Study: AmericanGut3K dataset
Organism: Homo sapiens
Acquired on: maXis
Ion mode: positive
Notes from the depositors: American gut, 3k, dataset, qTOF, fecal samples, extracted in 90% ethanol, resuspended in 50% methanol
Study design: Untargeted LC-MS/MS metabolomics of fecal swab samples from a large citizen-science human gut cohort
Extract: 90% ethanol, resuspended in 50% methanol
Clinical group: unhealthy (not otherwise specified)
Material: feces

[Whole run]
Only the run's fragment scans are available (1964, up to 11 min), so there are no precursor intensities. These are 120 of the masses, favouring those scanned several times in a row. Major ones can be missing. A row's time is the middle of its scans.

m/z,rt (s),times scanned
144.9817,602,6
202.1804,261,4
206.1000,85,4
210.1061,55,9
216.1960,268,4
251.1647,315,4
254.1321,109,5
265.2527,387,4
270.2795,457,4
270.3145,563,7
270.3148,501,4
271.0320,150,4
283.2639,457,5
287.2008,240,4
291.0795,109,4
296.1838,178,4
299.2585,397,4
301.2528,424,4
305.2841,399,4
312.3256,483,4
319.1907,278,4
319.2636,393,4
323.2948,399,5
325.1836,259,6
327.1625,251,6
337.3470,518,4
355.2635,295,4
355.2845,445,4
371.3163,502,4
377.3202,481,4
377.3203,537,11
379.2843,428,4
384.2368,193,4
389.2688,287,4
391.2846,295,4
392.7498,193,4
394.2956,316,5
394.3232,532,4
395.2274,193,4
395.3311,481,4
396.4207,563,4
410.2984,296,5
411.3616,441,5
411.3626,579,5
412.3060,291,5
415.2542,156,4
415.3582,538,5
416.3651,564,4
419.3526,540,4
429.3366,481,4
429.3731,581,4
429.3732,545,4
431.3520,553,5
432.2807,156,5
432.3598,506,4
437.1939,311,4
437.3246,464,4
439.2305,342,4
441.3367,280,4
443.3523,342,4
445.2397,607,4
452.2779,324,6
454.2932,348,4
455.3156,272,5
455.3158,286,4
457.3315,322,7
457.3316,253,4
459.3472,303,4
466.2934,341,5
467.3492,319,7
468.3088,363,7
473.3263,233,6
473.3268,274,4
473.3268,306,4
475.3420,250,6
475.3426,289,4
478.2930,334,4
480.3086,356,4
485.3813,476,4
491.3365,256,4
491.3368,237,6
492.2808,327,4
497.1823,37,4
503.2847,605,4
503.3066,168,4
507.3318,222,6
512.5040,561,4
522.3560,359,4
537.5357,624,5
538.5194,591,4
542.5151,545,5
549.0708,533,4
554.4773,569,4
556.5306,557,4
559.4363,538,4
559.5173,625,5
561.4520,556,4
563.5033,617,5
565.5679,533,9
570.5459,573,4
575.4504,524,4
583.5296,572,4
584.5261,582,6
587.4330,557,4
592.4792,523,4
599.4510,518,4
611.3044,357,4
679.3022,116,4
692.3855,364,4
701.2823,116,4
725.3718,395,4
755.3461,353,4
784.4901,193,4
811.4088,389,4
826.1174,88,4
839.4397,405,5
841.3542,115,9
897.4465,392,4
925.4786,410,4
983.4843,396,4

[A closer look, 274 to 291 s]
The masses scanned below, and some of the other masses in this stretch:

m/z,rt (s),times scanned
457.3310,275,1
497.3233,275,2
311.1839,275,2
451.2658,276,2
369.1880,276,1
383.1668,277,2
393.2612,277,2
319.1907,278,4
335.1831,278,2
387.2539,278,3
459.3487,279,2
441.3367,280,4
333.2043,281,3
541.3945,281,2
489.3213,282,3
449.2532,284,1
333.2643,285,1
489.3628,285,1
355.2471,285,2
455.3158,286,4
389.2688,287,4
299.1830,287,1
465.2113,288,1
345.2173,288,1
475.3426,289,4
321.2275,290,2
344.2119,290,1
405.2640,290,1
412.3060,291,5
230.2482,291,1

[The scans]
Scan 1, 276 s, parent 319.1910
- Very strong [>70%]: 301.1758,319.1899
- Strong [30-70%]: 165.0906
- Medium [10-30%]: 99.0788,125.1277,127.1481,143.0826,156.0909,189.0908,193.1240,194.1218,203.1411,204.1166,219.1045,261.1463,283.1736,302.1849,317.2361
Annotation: Ion formula C19H27O4+; adduct and structure open. A better scan would help confirm this.

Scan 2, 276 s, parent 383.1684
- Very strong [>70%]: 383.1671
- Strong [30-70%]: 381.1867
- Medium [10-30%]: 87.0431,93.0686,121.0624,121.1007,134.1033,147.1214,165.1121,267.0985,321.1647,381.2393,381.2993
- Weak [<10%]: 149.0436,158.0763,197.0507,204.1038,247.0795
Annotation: Ion formula probably C17H28NaO8+. A better scan would help confirm this.

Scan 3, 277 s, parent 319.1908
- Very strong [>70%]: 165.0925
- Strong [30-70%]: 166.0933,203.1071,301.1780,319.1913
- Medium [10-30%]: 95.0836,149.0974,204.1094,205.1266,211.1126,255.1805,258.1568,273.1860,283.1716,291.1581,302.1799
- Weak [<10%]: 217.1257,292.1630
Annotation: Mass differences fit C2H4 to 291.1581, CH2O2 to 273.1860. C19H27O4+; most likely C19H26O4 as [M+H]+. No structure assigned.

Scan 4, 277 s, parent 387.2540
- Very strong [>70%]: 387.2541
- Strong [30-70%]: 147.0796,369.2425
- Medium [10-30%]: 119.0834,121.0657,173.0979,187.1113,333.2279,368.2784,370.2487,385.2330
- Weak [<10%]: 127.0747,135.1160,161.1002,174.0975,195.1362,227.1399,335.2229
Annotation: Mass differences fit H2O to 369.2425. Ion formula probably C24H35O4+.

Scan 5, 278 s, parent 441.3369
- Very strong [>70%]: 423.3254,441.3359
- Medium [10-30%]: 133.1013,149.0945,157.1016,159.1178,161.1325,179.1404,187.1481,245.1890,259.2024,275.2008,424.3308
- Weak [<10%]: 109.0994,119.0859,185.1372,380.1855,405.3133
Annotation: Ion formula probably C29H45O3+. (p = 0.82)

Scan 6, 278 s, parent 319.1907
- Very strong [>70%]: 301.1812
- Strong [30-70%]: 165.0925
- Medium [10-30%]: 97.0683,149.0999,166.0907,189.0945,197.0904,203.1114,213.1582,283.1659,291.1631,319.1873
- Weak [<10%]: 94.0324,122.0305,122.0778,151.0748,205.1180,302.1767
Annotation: Mass differences fit H2O to 301.1812. C19H27O4+; most likely C19H26O4 as [M+H]+. No structure assigned.

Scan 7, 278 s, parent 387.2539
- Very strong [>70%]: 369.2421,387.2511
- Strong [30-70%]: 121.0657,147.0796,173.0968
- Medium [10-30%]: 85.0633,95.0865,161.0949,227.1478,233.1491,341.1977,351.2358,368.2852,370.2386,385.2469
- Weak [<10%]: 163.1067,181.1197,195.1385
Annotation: Mass differences fit H2O to 369.2421. Ion formula probably C24H35O4+. (p = 0.88).
Possible structures for C24H34O4 [M+H]+ (probability):
- 0.06 12alpha-hydroxy-3-oxochola-4,6-dien-24-oate, CC(CCC(=O)O)C1CCC2C3C=CC4=CC(=O)CCC4(C)C3CC(O)C12C
- 0.04 1,7-Dioxo-5beta-chol-2-en-24-oic acid, CC(CCC(=O)O)C1CCC2C3C(=O)CC4CC=CC(=O)C4(C)C3CCC12C
- 0.03 12alpha-Hydroxy-3-oxochola-1,4-dien-24-oic Acid, CC(CCC(=O)O)C1CCC2C3CCC4=CC(=O)C=CC4(C)C3CC(O)C12C
- 0.87 none of these

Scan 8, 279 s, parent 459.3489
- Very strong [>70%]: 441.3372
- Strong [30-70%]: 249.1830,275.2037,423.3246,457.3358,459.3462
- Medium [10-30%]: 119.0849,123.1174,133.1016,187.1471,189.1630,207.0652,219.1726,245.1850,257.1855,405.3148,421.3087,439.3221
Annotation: Mass differences fit H2O to 441.3372. Small ions: 133.1016 C10H13+, 123.1174 C9H15+, 119.0849 C9H11+. No formula scored well. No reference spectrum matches.

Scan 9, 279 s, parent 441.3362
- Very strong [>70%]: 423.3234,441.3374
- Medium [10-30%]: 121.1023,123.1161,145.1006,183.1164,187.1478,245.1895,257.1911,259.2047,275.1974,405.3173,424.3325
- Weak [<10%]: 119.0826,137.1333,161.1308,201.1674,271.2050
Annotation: Ion formula C29H45O3+; adduct and structure open. (p = 0.99)

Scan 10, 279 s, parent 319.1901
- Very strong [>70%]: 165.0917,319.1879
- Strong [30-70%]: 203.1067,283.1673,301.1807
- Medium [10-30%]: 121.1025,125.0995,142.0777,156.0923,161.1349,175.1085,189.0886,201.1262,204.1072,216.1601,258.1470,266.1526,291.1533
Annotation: Ion formula C19H27O4+; adduct and structure open. (p = 0.99)

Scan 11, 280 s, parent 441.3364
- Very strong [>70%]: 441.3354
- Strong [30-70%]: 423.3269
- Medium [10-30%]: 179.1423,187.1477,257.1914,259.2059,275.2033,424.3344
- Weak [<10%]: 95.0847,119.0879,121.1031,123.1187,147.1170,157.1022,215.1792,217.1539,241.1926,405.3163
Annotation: Mass differences fit H2O to 423.3269, 2 H2O to 405.3163. Ion formula probably C29H45O3+. (p = 0.78).
Possible structures for C29H44O3 [M+H]+ (probability):
- 0.15 CC(=CCCC(C)C1CCC2(C)C3=C(CCC12C)C1(C)CCC(=O)C(C)C1CC3)C(=O)O
- 0.05 CC(=CCCC(C)C1CCC2C3=C(CCC21C)C1(C)CCC(=O)C(C)(C)C1CC3)C(=O)O
- 0.80 none of these

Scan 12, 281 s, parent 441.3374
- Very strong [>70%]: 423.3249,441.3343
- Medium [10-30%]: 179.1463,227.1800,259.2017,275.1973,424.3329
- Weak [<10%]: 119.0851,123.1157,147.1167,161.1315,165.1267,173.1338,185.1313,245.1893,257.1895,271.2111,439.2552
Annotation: Mass differences fit H2O to 423.3249. Ion formula probably C29H45O3+. (p = 0.85)

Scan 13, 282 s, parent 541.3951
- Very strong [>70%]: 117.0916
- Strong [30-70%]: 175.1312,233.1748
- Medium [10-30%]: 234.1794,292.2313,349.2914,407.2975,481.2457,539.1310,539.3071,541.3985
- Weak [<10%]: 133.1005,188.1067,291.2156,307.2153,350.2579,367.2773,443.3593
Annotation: [M+H]+ of C27H56O10, probably PPG (9), CC(O)COC(C)COC(C)COC(C)COC(C)COC(C)COC(C)COC(C)COC(C)CO. (p = 0.83).
Possible structures for C27H56O10 [M+H]+ (probability):
- 0.83 PPG (9), CC(O)COC(C)COC(C)COC(C)COC(C)COC(C)COC(C)COC(C)COC(C)CO
- 0.17 none of these

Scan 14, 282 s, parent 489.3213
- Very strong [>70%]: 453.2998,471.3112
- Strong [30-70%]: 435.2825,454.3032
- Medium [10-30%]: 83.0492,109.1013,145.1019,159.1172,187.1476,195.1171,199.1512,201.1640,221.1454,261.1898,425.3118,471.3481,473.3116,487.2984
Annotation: Mass differences fit H2O to 471.3112, 2 H2O to 453.2998. Ion formula C29H45O6+; adduct and structure open.

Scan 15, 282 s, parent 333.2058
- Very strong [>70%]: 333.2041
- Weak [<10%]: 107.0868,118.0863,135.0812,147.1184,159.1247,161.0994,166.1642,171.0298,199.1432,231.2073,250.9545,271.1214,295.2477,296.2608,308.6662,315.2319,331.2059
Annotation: Ion formula probably C20H29O4+.

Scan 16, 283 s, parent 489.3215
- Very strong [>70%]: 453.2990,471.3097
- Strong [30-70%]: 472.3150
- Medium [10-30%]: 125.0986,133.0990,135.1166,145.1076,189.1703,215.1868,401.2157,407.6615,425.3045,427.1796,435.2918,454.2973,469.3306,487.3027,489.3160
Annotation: Mass differences fit H2O to 471.3097, 2 H2O to 453.2990, 3 H2O to 435.2918, CH2O2 + H2O to 425.3045. Ion formula probably C29H45O6+.

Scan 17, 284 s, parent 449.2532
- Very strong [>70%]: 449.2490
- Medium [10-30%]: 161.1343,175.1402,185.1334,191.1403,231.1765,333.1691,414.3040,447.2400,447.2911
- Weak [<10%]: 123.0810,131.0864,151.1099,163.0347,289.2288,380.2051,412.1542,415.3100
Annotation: Small ions: 131.0864 C10H11+, 123.0810 C8H11O+. No formula scored well. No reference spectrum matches.

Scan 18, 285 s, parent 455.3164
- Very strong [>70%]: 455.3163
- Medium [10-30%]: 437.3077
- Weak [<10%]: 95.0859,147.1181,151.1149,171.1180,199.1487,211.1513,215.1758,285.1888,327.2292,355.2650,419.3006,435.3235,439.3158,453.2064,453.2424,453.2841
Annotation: Mass differences fit H2O to 437.3077. Ion formula probably C29H43O4+.

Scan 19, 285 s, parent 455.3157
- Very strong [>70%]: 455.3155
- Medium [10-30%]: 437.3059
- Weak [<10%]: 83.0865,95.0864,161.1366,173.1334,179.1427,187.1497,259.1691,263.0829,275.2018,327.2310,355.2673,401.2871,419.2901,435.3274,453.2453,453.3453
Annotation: Mass differences fit H2O to 437.3059. Ion formula C29H43O4+; adduct and structure open.

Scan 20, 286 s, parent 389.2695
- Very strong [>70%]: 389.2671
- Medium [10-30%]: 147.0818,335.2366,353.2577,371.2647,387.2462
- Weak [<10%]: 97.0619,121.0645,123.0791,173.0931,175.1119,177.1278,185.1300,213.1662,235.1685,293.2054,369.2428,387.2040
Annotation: Mass differences fit 3 H2O to 335.2366. Ion formula probably C24H37O4+.

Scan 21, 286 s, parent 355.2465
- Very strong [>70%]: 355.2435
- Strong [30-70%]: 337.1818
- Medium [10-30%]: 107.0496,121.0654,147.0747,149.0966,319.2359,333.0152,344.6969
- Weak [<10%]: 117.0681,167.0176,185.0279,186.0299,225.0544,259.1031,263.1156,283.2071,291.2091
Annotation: Ion formula probably C18H36NaO5+. This ion alone may not settle the call.

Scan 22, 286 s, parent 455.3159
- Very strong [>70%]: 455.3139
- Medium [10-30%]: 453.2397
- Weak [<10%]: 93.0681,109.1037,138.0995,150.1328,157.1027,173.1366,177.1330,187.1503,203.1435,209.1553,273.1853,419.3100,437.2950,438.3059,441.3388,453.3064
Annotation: Ion formula probably C29H43O4+.

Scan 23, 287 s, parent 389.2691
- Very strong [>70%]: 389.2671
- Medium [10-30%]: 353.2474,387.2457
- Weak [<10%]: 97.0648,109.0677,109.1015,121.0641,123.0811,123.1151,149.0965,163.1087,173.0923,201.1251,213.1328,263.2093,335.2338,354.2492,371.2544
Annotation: Mass differences fit 2 H2O to 353.2474. Ion formula probably C24H37O4+.

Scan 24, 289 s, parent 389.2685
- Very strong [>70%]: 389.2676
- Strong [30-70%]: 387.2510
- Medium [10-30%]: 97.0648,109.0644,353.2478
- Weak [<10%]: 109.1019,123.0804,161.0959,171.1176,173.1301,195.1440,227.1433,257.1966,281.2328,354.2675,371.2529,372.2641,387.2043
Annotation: Mass differences fit 2 H2O to 353.2478. Ion formula C24H37O4+; adduct and structure open. (p = 0.96). Likely class: Steroids and steroid derivatives.
Possible structures for C24H36O4 [M+H]+ (probability):
- 0.14 CC(CCC(=O)O)C1CCC2C3CCC4=CC(=O)CCC4(C)C3(O)CCC12C
- 0.07 6beta-Hydroxy-3-oxochol-4-en-24-oic Acid, CC(CCC(=O)O)C1CCC2C3CC(O)C4=CC(=O)CCC4(C)C3CCC12C
- 0.06 12beta-Hydroxy-3-oxochol-4-en-24-oic Acid, CC(CCC(=O)O)C1CCC2C3CCC4=CC(=O)CCC4(C)C3CC(O)C12C
- 0.06 CCCCOC(=O)OC1CCC2C3CCC4=CC(=O)CCC4(C)C3CCC12C
- 0.05 CC12CCC(=O)C=C1CCC1C2CCC2(C)C(C(CO)CCC(=O)O)CCC12
- 0.62 none of these

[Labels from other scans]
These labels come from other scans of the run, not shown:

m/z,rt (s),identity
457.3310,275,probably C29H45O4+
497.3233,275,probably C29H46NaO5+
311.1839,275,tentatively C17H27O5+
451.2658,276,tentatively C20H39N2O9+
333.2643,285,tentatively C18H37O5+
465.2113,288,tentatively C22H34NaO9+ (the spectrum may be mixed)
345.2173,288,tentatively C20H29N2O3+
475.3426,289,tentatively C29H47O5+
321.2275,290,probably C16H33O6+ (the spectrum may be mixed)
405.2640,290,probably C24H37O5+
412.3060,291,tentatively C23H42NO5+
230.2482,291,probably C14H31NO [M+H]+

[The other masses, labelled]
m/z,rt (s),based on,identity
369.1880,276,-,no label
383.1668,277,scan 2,tentatively C17H28NaO8+
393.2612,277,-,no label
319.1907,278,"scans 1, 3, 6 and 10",probably C19H26O4 [M+H]+
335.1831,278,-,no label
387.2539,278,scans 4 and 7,tentatively C24H35O4+
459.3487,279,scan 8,no label
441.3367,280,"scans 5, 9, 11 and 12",tentatively C29H45O3+
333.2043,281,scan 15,tentatively C20H29O4+
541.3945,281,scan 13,"likely PPG (9), C27H56O10 [M+H]+, usually a lab contaminant"
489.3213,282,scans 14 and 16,probably C29H45O6+
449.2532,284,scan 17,no label
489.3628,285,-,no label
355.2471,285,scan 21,tentatively C18H36NaO5+
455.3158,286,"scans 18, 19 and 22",tentatively C29H43O4+
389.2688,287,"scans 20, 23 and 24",tentatively C24H37O4+
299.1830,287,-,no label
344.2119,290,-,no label